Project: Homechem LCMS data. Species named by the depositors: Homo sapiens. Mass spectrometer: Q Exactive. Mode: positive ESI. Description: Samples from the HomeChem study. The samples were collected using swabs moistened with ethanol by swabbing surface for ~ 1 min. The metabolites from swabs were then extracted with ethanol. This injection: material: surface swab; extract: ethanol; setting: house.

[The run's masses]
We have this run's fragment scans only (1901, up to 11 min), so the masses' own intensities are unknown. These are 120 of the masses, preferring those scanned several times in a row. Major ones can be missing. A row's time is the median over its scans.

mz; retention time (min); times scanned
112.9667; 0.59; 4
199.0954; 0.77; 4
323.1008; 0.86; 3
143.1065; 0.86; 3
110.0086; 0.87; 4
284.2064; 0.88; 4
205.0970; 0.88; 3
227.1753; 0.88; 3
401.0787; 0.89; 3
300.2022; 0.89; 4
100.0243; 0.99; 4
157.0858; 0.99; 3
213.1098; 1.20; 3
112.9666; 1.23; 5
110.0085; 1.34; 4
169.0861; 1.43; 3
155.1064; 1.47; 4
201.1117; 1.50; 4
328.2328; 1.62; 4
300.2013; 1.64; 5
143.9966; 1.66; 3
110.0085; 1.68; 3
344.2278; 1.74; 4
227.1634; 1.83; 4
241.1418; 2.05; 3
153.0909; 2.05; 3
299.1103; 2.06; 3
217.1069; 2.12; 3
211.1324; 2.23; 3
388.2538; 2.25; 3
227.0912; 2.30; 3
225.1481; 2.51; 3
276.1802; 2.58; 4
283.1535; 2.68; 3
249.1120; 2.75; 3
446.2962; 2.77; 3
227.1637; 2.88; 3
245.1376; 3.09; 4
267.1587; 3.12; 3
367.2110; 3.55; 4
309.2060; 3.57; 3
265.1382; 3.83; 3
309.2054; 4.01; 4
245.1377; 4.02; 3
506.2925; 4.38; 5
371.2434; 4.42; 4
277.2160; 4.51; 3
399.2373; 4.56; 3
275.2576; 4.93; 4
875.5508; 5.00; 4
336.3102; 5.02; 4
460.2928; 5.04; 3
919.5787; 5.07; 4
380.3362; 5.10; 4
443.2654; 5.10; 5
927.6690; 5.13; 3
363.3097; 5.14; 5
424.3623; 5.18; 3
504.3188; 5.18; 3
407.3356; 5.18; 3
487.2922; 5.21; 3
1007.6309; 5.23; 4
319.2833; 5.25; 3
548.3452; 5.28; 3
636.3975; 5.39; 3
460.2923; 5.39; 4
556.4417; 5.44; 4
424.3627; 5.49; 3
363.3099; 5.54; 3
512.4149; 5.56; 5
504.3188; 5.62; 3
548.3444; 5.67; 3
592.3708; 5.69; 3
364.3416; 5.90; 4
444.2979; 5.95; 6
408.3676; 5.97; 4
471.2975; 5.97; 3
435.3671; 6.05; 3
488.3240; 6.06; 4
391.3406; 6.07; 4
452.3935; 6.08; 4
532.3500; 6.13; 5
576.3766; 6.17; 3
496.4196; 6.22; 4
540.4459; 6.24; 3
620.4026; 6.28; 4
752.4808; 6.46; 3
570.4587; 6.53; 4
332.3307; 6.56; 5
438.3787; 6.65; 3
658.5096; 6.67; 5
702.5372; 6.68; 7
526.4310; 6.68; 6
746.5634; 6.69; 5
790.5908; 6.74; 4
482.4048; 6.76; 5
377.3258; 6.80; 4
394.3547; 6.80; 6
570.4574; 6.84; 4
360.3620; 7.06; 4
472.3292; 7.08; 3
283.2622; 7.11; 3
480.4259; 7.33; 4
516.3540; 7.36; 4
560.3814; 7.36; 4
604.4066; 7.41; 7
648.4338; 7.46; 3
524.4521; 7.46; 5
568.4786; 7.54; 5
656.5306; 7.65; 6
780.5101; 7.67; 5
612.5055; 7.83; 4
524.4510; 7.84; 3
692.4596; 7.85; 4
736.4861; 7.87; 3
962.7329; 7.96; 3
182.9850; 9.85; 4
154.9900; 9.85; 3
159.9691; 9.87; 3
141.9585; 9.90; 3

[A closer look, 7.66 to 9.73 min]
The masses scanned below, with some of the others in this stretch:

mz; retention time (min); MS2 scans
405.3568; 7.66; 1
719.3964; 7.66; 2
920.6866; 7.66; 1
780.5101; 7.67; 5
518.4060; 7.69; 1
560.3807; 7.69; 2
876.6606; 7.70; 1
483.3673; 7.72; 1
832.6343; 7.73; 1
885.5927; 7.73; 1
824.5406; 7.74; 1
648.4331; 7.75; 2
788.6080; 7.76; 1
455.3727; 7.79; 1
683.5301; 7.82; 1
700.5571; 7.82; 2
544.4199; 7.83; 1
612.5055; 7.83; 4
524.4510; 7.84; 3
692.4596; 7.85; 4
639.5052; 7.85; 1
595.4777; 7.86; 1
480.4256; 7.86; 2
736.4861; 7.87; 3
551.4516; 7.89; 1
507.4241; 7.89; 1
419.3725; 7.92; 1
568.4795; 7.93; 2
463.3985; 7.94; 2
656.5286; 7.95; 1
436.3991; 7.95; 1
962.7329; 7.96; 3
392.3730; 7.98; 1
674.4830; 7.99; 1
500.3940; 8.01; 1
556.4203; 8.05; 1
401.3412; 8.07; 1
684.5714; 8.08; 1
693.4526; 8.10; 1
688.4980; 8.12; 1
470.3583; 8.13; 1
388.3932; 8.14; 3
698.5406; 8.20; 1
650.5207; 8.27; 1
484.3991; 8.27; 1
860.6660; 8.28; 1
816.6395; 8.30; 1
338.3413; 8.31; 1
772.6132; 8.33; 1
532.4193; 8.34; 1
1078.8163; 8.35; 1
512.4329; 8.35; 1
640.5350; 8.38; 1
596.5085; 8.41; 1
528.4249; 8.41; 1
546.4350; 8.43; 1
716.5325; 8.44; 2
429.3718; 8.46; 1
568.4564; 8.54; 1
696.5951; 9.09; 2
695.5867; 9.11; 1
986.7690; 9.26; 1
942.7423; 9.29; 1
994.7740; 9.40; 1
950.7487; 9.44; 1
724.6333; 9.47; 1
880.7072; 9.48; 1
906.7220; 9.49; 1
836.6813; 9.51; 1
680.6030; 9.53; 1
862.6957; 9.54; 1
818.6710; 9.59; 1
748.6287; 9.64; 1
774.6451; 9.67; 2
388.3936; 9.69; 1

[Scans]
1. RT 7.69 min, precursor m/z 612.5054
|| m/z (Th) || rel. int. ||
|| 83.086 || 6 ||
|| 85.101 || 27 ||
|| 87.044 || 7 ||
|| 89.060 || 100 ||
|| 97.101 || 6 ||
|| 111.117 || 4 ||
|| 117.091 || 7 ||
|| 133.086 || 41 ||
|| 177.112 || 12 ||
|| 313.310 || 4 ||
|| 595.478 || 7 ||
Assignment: [M+NH4]+ of C32H66O9; a weak lead is CCCCCCCCCCCCCCCCOCCOCCOCCOCCOCCOCCOCCOCCO or something close to it. (p = 0.54). Likely class: Organooxygen compounds.
Fragment ions: 595.478 C32H67O9+; 313.310 C20H41O2+; 117.091 C6H13O2+; 111.117 C8H15+; 97.101 C7H13+; 87.044 C4H7O2+; 85.101 C6H13+; 83.086 C6H11+

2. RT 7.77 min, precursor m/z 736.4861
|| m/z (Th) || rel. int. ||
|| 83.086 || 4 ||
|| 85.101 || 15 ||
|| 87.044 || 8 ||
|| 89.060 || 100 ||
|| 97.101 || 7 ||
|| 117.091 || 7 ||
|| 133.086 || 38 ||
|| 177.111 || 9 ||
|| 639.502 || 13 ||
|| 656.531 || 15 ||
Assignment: [M+NH4]+ of C34H70O13S; a weak lead is CCCCCCCCCCCCCCCCOCCOCCOCCOCCOCCOCCOCCOCCOCCOS(=O)(=O)O or something close to it. (p = 0.54).
Fragment ions: 639.502 C34H71O10+; 177.111 C8H17O4+; 133.086 C6H13O3+; 117.091 C6H13O2+; 97.101 C7H13+; 89.060 C4H9O2+; 87.044 C4H7O2+; 85.101 C6H13+; 83.086 C6H11+

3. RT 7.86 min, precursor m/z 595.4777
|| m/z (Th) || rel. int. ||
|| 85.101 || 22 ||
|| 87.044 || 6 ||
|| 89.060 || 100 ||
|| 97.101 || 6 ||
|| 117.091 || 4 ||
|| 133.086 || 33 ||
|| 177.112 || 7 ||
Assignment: Elutes with scan 1, and together they fit one molecule, C32H66O9, as [M+NH4]+ there and [M+H]+ here. So this ion is probably C32H67O9+.
Fragment ions: 117.091 C6H13O2+; 97.101 C7H13+; 87.044 C4H7O2+; 85.101 C6H13+

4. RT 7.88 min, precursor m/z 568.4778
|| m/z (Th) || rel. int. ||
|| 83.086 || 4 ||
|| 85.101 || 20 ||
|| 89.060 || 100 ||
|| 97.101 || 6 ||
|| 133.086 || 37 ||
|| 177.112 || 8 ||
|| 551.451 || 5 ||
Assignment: [M+NH4]+ of C30H62O8; a weak lead is CCCCCCCCCCCCCCCCOCCOCCOCCOCCOCCOCCOCCO or something close to it. (p = 0.70). Likely class: Organooxygen compounds.
Fragment ions: 551.451 C30H63O8+; 97.101 C7H13+; 85.101 C6H13+; 83.086 C6H11+

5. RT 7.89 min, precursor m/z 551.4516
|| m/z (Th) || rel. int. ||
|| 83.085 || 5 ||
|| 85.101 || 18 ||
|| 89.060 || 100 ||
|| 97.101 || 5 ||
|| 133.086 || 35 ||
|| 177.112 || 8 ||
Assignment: Comes out with scan 4, and the two masses fit one molecule, C30H62O8, as [M+NH4]+ there and [M+H]+ here. That would make the ion C30H63O8+.
Fragment ions: 97.101 C7H13+; 85.101 C6H13+; 83.085 C6H11+

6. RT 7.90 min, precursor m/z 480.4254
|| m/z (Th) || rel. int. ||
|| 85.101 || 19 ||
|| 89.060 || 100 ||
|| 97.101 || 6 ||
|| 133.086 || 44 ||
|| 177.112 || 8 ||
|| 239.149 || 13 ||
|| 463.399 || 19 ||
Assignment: [M+NH4]+ of C26H54O6; a weak lead is 2-[2-[2-[2-(2-hexadecoxyethoxy)ethoxy]ethoxy]ethoxy]ethanol, CCCCCCCCCCCCCCCCOCCOCCOCCOCCOCCO or something close to it. (p = 0.56).
Fragment ions: 463.399 C26H55O6+; 239.149 C10H23O6+; 97.101 C7H13+; 85.101 C6H13+

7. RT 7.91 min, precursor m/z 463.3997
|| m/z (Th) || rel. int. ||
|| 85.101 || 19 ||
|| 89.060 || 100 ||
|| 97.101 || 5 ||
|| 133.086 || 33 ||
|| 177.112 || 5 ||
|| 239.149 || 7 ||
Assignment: Comes out with scan 6, and together they fit one molecule, C26H54O6, as [M+NH4]+ there and [M+H]+ here. That would make the ion C26H55O6+.
Fragment ions: 239.149 C10H23O6+; 97.101 C7H13+; 85.101 C6H13+

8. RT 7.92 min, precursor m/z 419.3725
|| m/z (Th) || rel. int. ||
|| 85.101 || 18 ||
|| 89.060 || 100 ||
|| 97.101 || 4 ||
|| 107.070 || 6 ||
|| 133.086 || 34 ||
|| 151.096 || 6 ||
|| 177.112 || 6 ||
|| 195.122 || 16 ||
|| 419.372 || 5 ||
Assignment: Ion formula C24H51O5+; adduct and structure open. (p = 1.00). Likely class: Organooxygen compounds.
Fragment ions: 419.372 C24H51O5+ (precursor); 195.122 C8H19O5+; 151.096 C6H15O4+; 107.070 C4H11O3+; 97.101 C7H13+; 85.101 C6H13+

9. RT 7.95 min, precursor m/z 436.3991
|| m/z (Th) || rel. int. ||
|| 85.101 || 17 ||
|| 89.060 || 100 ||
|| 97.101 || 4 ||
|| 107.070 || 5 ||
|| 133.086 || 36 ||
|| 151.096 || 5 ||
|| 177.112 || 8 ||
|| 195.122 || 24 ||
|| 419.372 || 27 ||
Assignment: [M+NH4]+ of C24H50O5; probably 2-[2-[2-(2-hexadecoxyethoxy)ethoxy]ethoxy]ethanol, CCCCCCCCCCCCCCCCOCCOCCOCCOCCO or a near isomer. (p = 0.73). Likely class: Organooxygen compounds.
Fragment ions: 419.372 C24H51O5+; 195.122 C8H19O5+; 151.096 C6H15O4+; 107.070 C4H11O3+; 97.101 C7H13+; 85.101 C6H13+

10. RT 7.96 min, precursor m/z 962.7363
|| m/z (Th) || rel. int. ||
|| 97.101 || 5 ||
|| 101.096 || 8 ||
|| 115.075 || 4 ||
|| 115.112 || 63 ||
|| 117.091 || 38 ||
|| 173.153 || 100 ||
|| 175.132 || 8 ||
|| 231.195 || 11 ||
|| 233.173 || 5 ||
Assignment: Ion formula probably C49H104NO16+. (p = 0.50).
Fragment ions: 233.173 C12H25O4+; 231.195 C13H27O3+; 175.132 C9H19O3+; 173.153 C10H21O2+; 117.091 C6H13O2+; 115.112 C7H15O+; 115.075 C6H11O2+; 101.096 C6H13O+; 97.101 C7H13+
Ranked candidates for C49H100O16 [M+NH4]+: CCCCOCC(C)OCC(C)OCC(C)OCC(C)OCC(C)OCC(C)OCC(C)OCC(C)OCC(C)OCC(C)OCC(C)OCC(C)OCC(C)OCC(C)OCC(C)O (in silico) (0.13); none of these (0.87)

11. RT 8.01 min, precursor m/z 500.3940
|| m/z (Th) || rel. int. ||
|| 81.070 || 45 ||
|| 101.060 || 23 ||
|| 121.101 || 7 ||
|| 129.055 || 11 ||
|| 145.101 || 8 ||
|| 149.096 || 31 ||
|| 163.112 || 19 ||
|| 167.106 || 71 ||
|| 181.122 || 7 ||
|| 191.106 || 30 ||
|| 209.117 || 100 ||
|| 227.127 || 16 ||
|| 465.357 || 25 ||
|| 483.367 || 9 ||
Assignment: Ion formula C28H54NO6+; adduct and structure open. (p = 1.00).
Fragment ions: 483.367 C28H51O6+; 465.357 C28H49O5+; 227.127 C12H19O4+; 209.117 C12H17O3+; 191.106 C12H15O2+; 181.122 C11H17O2+; 167.106 C10H15O2+; 163.112 C11H15O+; 149.096 C10H13O+; 145.101 C11H13+; 129.055 C6H9O3+; 121.101 C9H13+; 101.060 C5H9O2+; 81.070 C6H9+

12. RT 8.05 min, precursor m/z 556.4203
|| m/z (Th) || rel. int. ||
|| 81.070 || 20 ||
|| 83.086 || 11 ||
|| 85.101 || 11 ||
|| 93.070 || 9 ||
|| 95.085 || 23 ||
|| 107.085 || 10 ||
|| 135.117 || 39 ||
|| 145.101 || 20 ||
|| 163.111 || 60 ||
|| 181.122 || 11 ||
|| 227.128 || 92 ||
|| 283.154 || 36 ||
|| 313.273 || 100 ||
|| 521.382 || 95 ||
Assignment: C31H58NO7+; most likely C31H54O7 as [M+NH4]+. No structure assigned. (p = 0.99). Likely class: Glycerolipids.
Fragment ions: 521.382 C31H53O6+; 313.273 C19H37O3+; 283.154 C15H23O5+; 227.128 C12H19O4+; 181.122 C11H17O2+; 163.111 C11H15O+; 145.101 C11H13+; 135.117 C10H15+; 107.085 C8H11+; 95.085 C7H11+; 93.070 C7H9+; 85.101 C6H13+; 83.086 C6H11+; 81.070 C6H9+

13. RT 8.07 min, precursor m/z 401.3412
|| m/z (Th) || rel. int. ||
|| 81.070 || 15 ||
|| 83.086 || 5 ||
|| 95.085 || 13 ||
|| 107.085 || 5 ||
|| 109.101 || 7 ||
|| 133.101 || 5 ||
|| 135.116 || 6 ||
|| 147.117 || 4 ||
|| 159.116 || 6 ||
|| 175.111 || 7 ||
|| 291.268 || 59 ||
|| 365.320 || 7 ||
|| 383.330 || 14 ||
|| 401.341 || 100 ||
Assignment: C27H45O2+; most likely C27H44O2 as [M+H]+. No structure assigned. (p = 0.90). Likely class: Steroids and steroid derivatives.
Fragment ions: 401.341 C27H45O2+ (precursor); 383.330 C27H43O+; 365.320 C27H41+; 291.268 C20H35O+; 175.111 C12H15O+; 159.116 C12H15+; 147.117 C11H15+; 135.116 C10H15+; 133.101 C10H13+; 109.101 C8H13+; 107.085 C8H11+; 95.085 C7H11+; 83.086 C6H11+; 81.070 C6H9+
Ranked candidates for C27H44O2 [M+H]+: 7-Oxocholesterol, CC(C)CCCC(C)C1CCC2C3C(=O)C=C4CC(O)CCC4(C)C3CCC12C (0.37); CC(C)CCCC(C)C1CCC2C3C(=O)C=C4CCCC(O)C4(C)C3CCC12C (0.04); alfacalcidol, C=C1C(=CC=C2CCCC3(C)C2CCC3C(C)CCCC(C)C)CC(O)CC1O (0.04); CC(C)CCCC(C)C1CCC2C3C(C=O)=C4CC(O)CCC4(C)C3CCC12C (0.03); none of these (0.52)

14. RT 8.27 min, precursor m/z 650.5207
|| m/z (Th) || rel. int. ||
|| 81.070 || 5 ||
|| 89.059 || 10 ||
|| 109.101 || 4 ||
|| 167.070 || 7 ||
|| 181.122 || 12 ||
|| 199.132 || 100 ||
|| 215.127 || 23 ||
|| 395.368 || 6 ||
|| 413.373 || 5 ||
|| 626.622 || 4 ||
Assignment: Small ions: 89.059 C4H9O2+, 81.070 C6H9+. Formula: undetermined. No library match.

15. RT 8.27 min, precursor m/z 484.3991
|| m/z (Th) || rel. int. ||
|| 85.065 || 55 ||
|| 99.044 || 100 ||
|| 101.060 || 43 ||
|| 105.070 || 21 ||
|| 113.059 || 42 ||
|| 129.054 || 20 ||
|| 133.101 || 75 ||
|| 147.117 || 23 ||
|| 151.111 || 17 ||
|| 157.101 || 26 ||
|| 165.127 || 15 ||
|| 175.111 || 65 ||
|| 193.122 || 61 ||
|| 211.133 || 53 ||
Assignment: Ion formula C28H54NO5+; adduct and structure open. (p = 0.96).
Fragment ions: 211.133 C12H19O3+; 193.122 C12H17O2+; 175.111 C12H15O+; 165.127 C11H17O+; 157.101 C12H13+; 151.111 C10H15O+; 147.117 C11H15+; 133.101 C10H13+; 129.054 C6H9O3+; 113.059 C6H9O2+; 105.070 C8H9+; 101.060 C5H9O2+; 99.044 C5H7O2+; 85.065 C5H9O+

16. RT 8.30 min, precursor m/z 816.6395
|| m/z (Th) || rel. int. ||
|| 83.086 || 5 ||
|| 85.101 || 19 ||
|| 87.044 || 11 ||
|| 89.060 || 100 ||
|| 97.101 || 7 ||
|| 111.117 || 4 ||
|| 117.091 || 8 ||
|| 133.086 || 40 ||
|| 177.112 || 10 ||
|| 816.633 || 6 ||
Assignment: C42H90NO13+; most likely C42H86O13 as [M+NH4]+. No structure assigned. (p = 0.97). Likely class: Organooxygen compounds.
Fragment ions: 816.633 C42H90NO13+ (precursor); 177.112 C8H17O4+; 133.086 C6H13O3+; 117.091 C6H13O2+; 111.117 C8H15+; 97.101 C7H13+; 89.060 C4H9O2+; 87.044 C4H7O2+; 85.101 C6H13+; 83.086 C6H11+

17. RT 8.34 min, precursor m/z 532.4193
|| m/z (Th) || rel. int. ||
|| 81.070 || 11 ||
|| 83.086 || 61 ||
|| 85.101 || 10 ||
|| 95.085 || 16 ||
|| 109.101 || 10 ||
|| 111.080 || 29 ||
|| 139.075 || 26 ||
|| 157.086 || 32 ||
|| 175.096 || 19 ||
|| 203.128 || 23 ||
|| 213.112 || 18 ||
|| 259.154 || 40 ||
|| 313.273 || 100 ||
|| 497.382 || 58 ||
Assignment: Ion formula probably C29H58NO7+.
Fragment ions: 497.382 C29H53O6+; 313.273 C19H37O3+; 259.154 C13H23O5+; 213.112 C11H17O4+; 203.128 C10H19O4+; 175.096 C8H15O4+; 157.086 C8H13O3+; 139.075 C8H11O2+; 111.080 C7H11O+; 109.101 C8H13+; 95.085 C7H11+; 85.101 C6H13+; 83.086 C6H11+; 81.070 C6H9+

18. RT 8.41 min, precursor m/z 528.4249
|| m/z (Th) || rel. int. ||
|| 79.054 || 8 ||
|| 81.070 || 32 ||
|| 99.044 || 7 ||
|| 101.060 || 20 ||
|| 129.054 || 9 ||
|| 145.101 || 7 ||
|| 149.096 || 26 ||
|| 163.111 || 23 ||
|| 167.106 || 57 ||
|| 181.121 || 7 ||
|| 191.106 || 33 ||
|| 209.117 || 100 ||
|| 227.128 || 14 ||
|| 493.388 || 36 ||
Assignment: C30H58NO6+; most likely C30H54O6 as [M+NH4]+. No structure assigned. (p = 0.80).
Fragment ions: 493.388 C30H53O5+; 227.128 C12H19O4+; 209.117 C12H17O3+; 191.106 C12H15O2+; 181.121 C11H17O2+; 167.106 C10H15O2+; 163.111 C11H15O+; 149.096 C10H13O+; 145.101 C11H13+; 129.054 C6H9O3+; 101.060 C5H9O2+; 99.044 C5H7O2+; 81.070 C6H9+; 79.054 C6H7+

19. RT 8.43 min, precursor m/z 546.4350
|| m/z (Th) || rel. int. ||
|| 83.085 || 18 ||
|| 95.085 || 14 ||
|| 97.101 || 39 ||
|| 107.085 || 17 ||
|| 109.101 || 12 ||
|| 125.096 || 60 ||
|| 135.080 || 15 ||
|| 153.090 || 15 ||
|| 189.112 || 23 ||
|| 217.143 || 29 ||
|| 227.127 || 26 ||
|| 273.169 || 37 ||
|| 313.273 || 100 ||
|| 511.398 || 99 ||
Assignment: C30H60NO7+; most likely C30H56O7 as [M+NH4]+. No structure assigned. (p = 1.00). Likely class: Glycerolipids.
Fragment ions: 511.398 C30H55O6+; 313.273 C19H37O3+; 273.169 C14H25O5+; 227.127 C12H19O4+; 217.143 C11H21O4+; 189.112 C9H17O4+; 153.090 C9H13O2+; 135.080 C9H11O+; 125.096 C8H13O+; 109.101 C8H13+; 107.085 C8H11+; 97.101 C7H13+; 95.085 C7H11+; 83.085 C6H11+
Ranked candidates for C30H56O7 [M+NH4]+: CCCCCCCCCCCCCCCC(=O)OCC(CO)OC(=O)CCCCCCCC(=O)OCC (in silico) (0.06); CCCCCCCCCCCCCCCC(=O)OC(CO)COC(=O)CCCCCCCC(=O)OCC (in silico) (0.06); CCCCCCCCCCCCCCCC(=O)OCC(O)COC(=O)CCCCCCCC(=O)OCC (in silico) (0.04); none of these (0.84)

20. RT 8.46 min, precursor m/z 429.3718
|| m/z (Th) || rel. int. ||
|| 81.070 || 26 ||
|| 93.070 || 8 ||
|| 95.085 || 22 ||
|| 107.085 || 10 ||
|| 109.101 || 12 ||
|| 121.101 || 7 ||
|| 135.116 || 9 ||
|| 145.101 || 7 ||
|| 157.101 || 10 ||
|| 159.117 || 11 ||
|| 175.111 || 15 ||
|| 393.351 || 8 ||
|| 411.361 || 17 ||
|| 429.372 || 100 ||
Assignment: Level 3: related to the [M+H]+ ion of 7-Oxocholesterol, CC(C)CCCC(C)C1CCC2C3C(=O)C=C4CC(O)CCC4(C)C3CCC12C, with +C2H4 (+28.0313 Da). Formula C29H48O2, [M+H]+. The link is tentative.
Fragment ions: 429.372 C29H49O2+ (precursor); 411.361 C29H47O+; 393.351 C29H45+; 175.111 C12H15O+; 159.117 C12H15+; 157.101 C12H13+; 145.101 C11H13+; 135.116 C10H15+; 121.101 C9H13+; 109.101 C8H13+; 107.085 C8H11+; 95.085 C7H11+; 93.070 C7H9+; 81.070 C6H9+

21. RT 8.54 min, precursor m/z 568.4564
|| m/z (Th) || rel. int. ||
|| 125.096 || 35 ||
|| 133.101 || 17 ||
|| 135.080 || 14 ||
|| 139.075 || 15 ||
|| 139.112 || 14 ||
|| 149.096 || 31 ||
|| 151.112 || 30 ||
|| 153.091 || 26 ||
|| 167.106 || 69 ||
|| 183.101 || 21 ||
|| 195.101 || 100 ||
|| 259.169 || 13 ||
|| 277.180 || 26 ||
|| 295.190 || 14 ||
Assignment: C33H62NO6+; most likely C33H58O6 as [M+NH4]+. No structure assigned. (p = 0.98).
Fragment ions: 295.190 C17H27O4+; 277.180 C17H25O3+; 259.169 C17H23O2+; 195.101 C11H15O3+; 183.101 C10H15O3+; 167.106 C10H15O2+; 153.091 C9H13O2+; 151.112 C10H15O+; 149.096 C10H13O+; 139.112 C9H15O+; 139.075 C8H11O2+; 135.080 C9H11O+; 133.101 C10H13+; 125.096 C8H13O+

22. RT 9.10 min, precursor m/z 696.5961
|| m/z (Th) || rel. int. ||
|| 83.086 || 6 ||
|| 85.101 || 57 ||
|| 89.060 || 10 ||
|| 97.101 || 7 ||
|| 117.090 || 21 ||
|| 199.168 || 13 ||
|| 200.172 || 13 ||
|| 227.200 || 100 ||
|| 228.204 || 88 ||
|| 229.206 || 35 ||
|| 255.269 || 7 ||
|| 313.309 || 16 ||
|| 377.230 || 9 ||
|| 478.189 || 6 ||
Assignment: C38H82NO9+; most likely C38H78O9 as [M+NH4]+. No structure assigned. This scan alone may not settle the call. (p = 0.82).
Fragment ions: 313.309 C20H41O2+; 227.200 C14H27O2+; 199.168 C12H23O2+; 117.090 C6H13O2+; 97.101 C7H13+; 85.101 C6H13+; 83.086 C6H11+
Ranked candidates for C38H78O9 [M+NH4]+: CCCCCCCCCCCCCCOCC(C)OCC(C)OCC(C)OCC(C)OCC(C)OCC(C)OCC(C)OCC(C)O (in silico) (0.15); none of these (0.85)

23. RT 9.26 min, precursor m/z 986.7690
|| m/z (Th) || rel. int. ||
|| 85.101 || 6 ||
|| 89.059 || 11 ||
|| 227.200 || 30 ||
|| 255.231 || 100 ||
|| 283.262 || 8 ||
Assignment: Small ions: 89.059 C4H9O2+, 85.101 C6H13+. Formula: undetermined. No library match.

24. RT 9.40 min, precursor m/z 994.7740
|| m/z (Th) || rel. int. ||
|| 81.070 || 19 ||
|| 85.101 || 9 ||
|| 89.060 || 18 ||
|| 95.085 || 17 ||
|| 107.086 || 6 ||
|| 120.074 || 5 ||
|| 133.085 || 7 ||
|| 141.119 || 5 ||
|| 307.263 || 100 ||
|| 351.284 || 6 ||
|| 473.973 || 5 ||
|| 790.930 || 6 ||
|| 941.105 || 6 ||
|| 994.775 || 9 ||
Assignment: Small ions: 107.086 C8H11+, 95.085 C7H11+, 89.060 C4H9O2+, 85.101 C6H13+, 81.070 C6H9+. Formula: undetermined. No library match.

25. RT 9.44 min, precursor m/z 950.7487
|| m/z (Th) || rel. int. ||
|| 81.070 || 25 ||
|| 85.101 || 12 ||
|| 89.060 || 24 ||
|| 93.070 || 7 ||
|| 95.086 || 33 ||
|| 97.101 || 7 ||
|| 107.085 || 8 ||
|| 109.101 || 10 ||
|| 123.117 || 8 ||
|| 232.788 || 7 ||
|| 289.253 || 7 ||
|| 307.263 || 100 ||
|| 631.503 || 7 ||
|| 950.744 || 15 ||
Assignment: Small ions: 123.117 C9H15+, 109.101 C8H13+, 107.085 C8H11+, 97.101 C7H13+, 95.086 C7H11+, 93.070 C7H9+, 89.060 C4H9O2+, 85.101 C6H13+, 81.070 C6H9+. Formula: undetermined. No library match.

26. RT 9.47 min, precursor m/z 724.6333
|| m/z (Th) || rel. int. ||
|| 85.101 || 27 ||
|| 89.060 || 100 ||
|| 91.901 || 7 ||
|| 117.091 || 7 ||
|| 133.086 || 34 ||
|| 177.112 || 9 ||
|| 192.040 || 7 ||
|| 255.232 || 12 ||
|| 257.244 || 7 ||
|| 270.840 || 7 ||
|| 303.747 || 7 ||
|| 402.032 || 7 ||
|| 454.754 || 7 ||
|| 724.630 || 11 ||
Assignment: Small ions: 133.086 C6H13O3+, 117.091 C6H13O2+, 89.060 C4H9O2+, 85.101 C6H13+. Formula: undetermined. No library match.

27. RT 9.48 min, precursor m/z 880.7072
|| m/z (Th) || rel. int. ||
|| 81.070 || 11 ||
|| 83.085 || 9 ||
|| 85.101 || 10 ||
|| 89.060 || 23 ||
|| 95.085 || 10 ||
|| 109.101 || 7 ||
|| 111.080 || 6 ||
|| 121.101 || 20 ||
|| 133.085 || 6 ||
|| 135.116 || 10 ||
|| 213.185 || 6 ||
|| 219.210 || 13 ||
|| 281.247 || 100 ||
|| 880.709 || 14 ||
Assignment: Small ions: 135.116 C10H15+, 133.085 C6H13O3+, 121.101 C9H13+, 111.080 C7H11O+, 109.101 C8H13+, 95.085 C7H11+, 89.060 C4H9O2+, 85.101 C6H13+, 83.085 C6H11+, 81.070 C6H9+. Formula: undetermined. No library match.

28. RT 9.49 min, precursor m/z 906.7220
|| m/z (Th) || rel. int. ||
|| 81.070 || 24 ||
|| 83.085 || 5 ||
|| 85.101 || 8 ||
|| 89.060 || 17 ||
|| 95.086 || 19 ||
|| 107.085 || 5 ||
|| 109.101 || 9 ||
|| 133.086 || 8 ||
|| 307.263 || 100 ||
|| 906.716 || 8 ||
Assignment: Small ions: 133.086 C6H13O3+, 109.101 C8H13+, 95.086 C7H11+, 89.060 C4H9O2+, 85.101 C6H13+, 81.070 C6H9+. Formula: undetermined. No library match.

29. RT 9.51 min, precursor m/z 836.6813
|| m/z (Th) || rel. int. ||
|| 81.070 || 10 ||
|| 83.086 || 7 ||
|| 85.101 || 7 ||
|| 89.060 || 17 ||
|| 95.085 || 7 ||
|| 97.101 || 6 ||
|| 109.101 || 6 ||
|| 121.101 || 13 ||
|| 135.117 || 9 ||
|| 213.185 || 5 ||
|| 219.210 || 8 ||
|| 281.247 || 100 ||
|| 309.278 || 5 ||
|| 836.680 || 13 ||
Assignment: Ion formula probably C46H94NO11+. Another ion of the same compound would help confirm this. (p = 0.57).
Fragment ions: 836.680 C46H94NO11+ (precursor); 309.278 C20H37O2+; 281.247 C18H33O2+; 219.210 C16H27+; 213.185 C13H25O2+; 135.117 C10H15+; 121.101 C9H13+; 109.101 C8H13+; 97.101 C7H13+; 95.085 C7H11+; 85.101 C6H13+; 83.086 C6H11+; 81.070 C6H9+

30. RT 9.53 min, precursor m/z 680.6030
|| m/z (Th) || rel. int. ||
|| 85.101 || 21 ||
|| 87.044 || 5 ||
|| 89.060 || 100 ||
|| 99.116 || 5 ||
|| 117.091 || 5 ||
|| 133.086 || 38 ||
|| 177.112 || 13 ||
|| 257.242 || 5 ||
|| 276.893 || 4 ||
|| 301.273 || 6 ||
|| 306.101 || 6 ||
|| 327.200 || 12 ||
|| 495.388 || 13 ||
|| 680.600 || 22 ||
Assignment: C38H82NO8+; most likely C38H78O8 as [M+NH4]+. No structure assigned. (p = 0.77).
Fragment ions: 680.600 C38H82NO8+ (precursor); 495.388 C26H55O8+; 327.200 C14H31O8+; 301.273 C18H37O3+; 117.091 C6H13O2+; 99.116 C7H15+; 87.044 C4H7O2+; 85.101 C6H13+
Ranked candidates for C38H78O8 [M+NH4]+: CCCCCCCCCCCCCCCCCCCCCCCCOCCOCCOCCOCCOCCOCCOCCO (in silico) (0.17); none of these (0.83)

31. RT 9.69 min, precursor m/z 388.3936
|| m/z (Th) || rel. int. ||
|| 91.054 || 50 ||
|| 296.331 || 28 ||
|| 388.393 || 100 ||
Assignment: N-Benzyldimethylstearyl ammonium, CCCCCCCCCCCCCCCCCC[N+](C)(C)Cc1ccccc1 or a close isomer (C27H50N, [M]+). (p = 0.96). Likely class: Benzene and substituted derivatives.
Fragment ions: 388.393 C27H50N+ (precursor); 296.331 C20H42N+; 91.054 C7H7+
Ranked candidates for C27H50N [M]+: N-Benzyldimethylstearyl ammonium, CCCCCCCCCCCCCCCCCC[N+](C)(C)Cc1ccccc1 (0.48); none of these (0.52)

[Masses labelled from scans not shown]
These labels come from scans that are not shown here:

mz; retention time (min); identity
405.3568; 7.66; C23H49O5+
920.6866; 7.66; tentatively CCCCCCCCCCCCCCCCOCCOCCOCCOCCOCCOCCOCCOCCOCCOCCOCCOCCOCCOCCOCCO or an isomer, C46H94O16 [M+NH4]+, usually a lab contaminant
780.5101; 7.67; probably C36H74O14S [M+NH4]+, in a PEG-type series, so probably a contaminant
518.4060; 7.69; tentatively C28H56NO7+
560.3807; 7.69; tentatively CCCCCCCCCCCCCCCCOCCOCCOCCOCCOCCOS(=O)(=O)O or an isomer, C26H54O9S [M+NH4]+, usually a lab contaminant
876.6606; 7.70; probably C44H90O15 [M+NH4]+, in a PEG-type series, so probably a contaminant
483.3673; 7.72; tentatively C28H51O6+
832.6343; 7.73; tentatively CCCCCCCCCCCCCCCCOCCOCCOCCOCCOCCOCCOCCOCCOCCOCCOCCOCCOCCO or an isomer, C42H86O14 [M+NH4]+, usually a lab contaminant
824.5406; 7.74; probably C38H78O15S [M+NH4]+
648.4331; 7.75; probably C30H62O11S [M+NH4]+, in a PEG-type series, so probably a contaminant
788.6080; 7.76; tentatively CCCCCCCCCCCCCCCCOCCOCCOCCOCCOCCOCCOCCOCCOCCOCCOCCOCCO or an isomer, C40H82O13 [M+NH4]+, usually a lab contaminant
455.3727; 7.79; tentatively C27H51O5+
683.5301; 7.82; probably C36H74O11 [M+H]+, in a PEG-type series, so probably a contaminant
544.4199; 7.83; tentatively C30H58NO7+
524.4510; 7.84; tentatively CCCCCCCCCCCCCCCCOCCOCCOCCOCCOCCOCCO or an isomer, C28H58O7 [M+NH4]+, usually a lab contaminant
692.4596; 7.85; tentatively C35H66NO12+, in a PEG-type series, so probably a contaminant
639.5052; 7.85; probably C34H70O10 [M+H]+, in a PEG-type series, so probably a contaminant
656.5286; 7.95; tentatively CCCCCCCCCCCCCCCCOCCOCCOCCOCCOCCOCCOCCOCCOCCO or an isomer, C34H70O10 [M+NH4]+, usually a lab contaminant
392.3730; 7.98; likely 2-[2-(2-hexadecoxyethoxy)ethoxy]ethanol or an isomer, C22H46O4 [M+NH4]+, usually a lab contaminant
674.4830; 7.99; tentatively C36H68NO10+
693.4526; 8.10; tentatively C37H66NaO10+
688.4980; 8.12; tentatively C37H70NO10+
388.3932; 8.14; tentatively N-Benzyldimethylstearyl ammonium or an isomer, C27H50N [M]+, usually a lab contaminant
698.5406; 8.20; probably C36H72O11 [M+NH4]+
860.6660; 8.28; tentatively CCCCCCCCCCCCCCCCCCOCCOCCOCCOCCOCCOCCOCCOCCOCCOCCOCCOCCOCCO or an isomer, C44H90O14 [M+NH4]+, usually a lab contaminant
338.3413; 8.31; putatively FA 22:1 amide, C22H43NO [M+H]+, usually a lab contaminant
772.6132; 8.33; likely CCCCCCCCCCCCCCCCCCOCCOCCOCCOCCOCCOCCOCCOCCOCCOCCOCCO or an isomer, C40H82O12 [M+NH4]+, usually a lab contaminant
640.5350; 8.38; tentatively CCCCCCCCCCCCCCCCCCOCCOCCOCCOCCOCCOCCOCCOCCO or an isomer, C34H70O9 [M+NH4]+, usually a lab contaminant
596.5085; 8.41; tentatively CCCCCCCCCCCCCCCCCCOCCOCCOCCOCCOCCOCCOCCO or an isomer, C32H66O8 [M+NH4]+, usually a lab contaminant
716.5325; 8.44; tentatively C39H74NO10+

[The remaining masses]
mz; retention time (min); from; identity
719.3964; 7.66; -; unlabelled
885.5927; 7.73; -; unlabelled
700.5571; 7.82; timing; probably [M+NH4]+ of the molecule that gives 683.5301 (C36H74O11), in a PEG-type series, so probably a contaminant
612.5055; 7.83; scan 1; tentatively CCCCCCCCCCCCCCCCOCCOCCOCCOCCOCCOCCOCCOCCO or an isomer, C32H66O9 [M+NH4]+, usually a lab contaminant
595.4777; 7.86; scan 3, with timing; probably [M+H]+ of the molecule that gives 612.5055 (tentatively CCCCCCCCCCCCCCCCOCCOCCOCCOCCOCCOCCOCCOCCO or an isomer), usually a lab contaminant
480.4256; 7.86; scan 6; tentatively 2-[2-[2-[2-(2-hexadecoxyethoxy)ethoxy]ethoxy]ethoxy]ethanol or an isomer, C26H54O6 [M+NH4]+, usually a lab contaminant
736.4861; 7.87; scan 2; tentatively CCCCCCCCCCCCCCCCOCCOCCOCCOCCOCCOCCOCCOCCOCCOS(=O)(=O)O or an isomer, C34H70O13S [M+NH4]+, usually a lab contaminant
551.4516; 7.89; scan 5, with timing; probably [M+H]+ of the molecule that gives 568.4795 (tentatively CCCCCCCCCCCCCCCCOCCOCCOCCOCCOCCOCCOCCO or an isomer), usually a lab contaminant
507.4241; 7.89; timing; probably [M+H]+ of the molecule that gives 524.4510 (tentatively CCCCCCCCCCCCCCCCOCCOCCOCCOCCOCCOCCO or an isomer), usually a lab contaminant
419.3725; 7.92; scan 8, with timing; probably [M+H]+ of the molecule that gives 436.3991 (C24H50O5), usually a lab contaminant
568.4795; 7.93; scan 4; tentatively CCCCCCCCCCCCCCCCOCCOCCOCCOCCOCCOCCOCCO or an isomer, C30H62O8 [M+NH4]+, usually a lab contaminant
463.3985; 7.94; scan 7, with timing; probably [M+H]+ of the molecule that gives 480.4256 (C26H54O6), usually a lab contaminant
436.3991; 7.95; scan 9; likely 2-[2-[2-(2-hexadecoxyethoxy)ethoxy]ethoxy]ethanol or an isomer, C24H50O5 [M+NH4]+, usually a lab contaminant
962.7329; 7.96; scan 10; tentatively C49H104NO16+
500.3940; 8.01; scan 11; C28H54NO6+
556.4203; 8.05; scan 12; probably C31H54O7 [M+NH4]+
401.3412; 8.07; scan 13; probably C27H44O2 [M+H]+
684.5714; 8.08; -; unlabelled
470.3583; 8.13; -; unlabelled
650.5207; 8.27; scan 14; unlabelled
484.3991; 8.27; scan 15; C28H54NO5+
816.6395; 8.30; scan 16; probably C42H86O13 [M+NH4]+
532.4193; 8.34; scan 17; tentatively C29H58NO7+
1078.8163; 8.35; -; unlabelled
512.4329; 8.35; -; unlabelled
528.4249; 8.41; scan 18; probably C30H54O6 [M+NH4]+
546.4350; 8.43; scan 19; probably C30H56O7 [M+NH4]+
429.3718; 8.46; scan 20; probably C29H48O2 [M+H]+
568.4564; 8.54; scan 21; probably C33H58O6 [M+NH4]+
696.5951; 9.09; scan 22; probably C38H78O9 [M+NH4]+
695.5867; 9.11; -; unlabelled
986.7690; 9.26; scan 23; unlabelled
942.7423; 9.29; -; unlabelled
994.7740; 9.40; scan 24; unlabelled
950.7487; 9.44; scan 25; unlabelled
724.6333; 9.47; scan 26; unlabelled
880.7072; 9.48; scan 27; unlabelled
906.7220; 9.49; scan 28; unlabelled
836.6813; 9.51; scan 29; tentatively C46H94NO11+
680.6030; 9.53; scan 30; probably C38H78O8 [M+NH4]+
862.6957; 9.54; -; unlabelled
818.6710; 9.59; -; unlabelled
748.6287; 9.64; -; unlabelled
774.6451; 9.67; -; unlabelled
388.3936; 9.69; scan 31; N-Benzyldimethylstearyl ammonium or an isomer, C27H50N [M]+, usually a lab contaminant

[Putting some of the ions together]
- At 7.82 min, 2 masses probably come from one molecule, C36H74O11, in a PEG-type series, so probably a contaminant: 683.5301 [M+H]+ and 700.5571 [M+NH4]+.
- At 7.83 min, 2 masses probably come from one molecule, tentatively CCCCCCCCCCCCCCCCOCCOCCOCCOCCOCCOCCOCCOCCO or an isomer (C32H66O9), usually a lab contaminant: 612.5055 [M+NH4]+ and 595.4777 [M+H]+.
- At 7.84 min, 2 masses probably come from one molecule, tentatively CCCCCCCCCCCCCCCCOCCOCCOCCOCCOCCOCCO or an isomer (C28H58O7), usually a lab contaminant: 524.4510 [M+NH4]+ and 507.4241 [M+H]+.
- At 7.86 min, 2 masses probably come from one molecule, tentatively 2-[2-[2-[2-(2-hexadecoxyethoxy)ethoxy]ethoxy]ethoxy]ethanol or an isomer (C26H54O6), usually a lab contaminant: 480.4256 [M+NH4]+ and 463.3985 [M+H]+.
- At 7.93 min, 2 masses probably come from one molecule, tentatively CCCCCCCCCCCCCCCCOCCOCCOCCOCCOCCOCCOCCO or an isomer (C30H62O8), usually a lab contaminant: 568.4795 [M+NH4]+ and 551.4516 [M+H]+.
- At 7.95 min, 2 masses probably come from one molecule, likely 2-[2-[2-(2-hexadecoxyethoxy)ethoxy]ethoxy]ethanol or an isomer (C24H50O5), usually a lab contaminant: 436.3991 [M+NH4]+ and 419.3725 [M+H]+.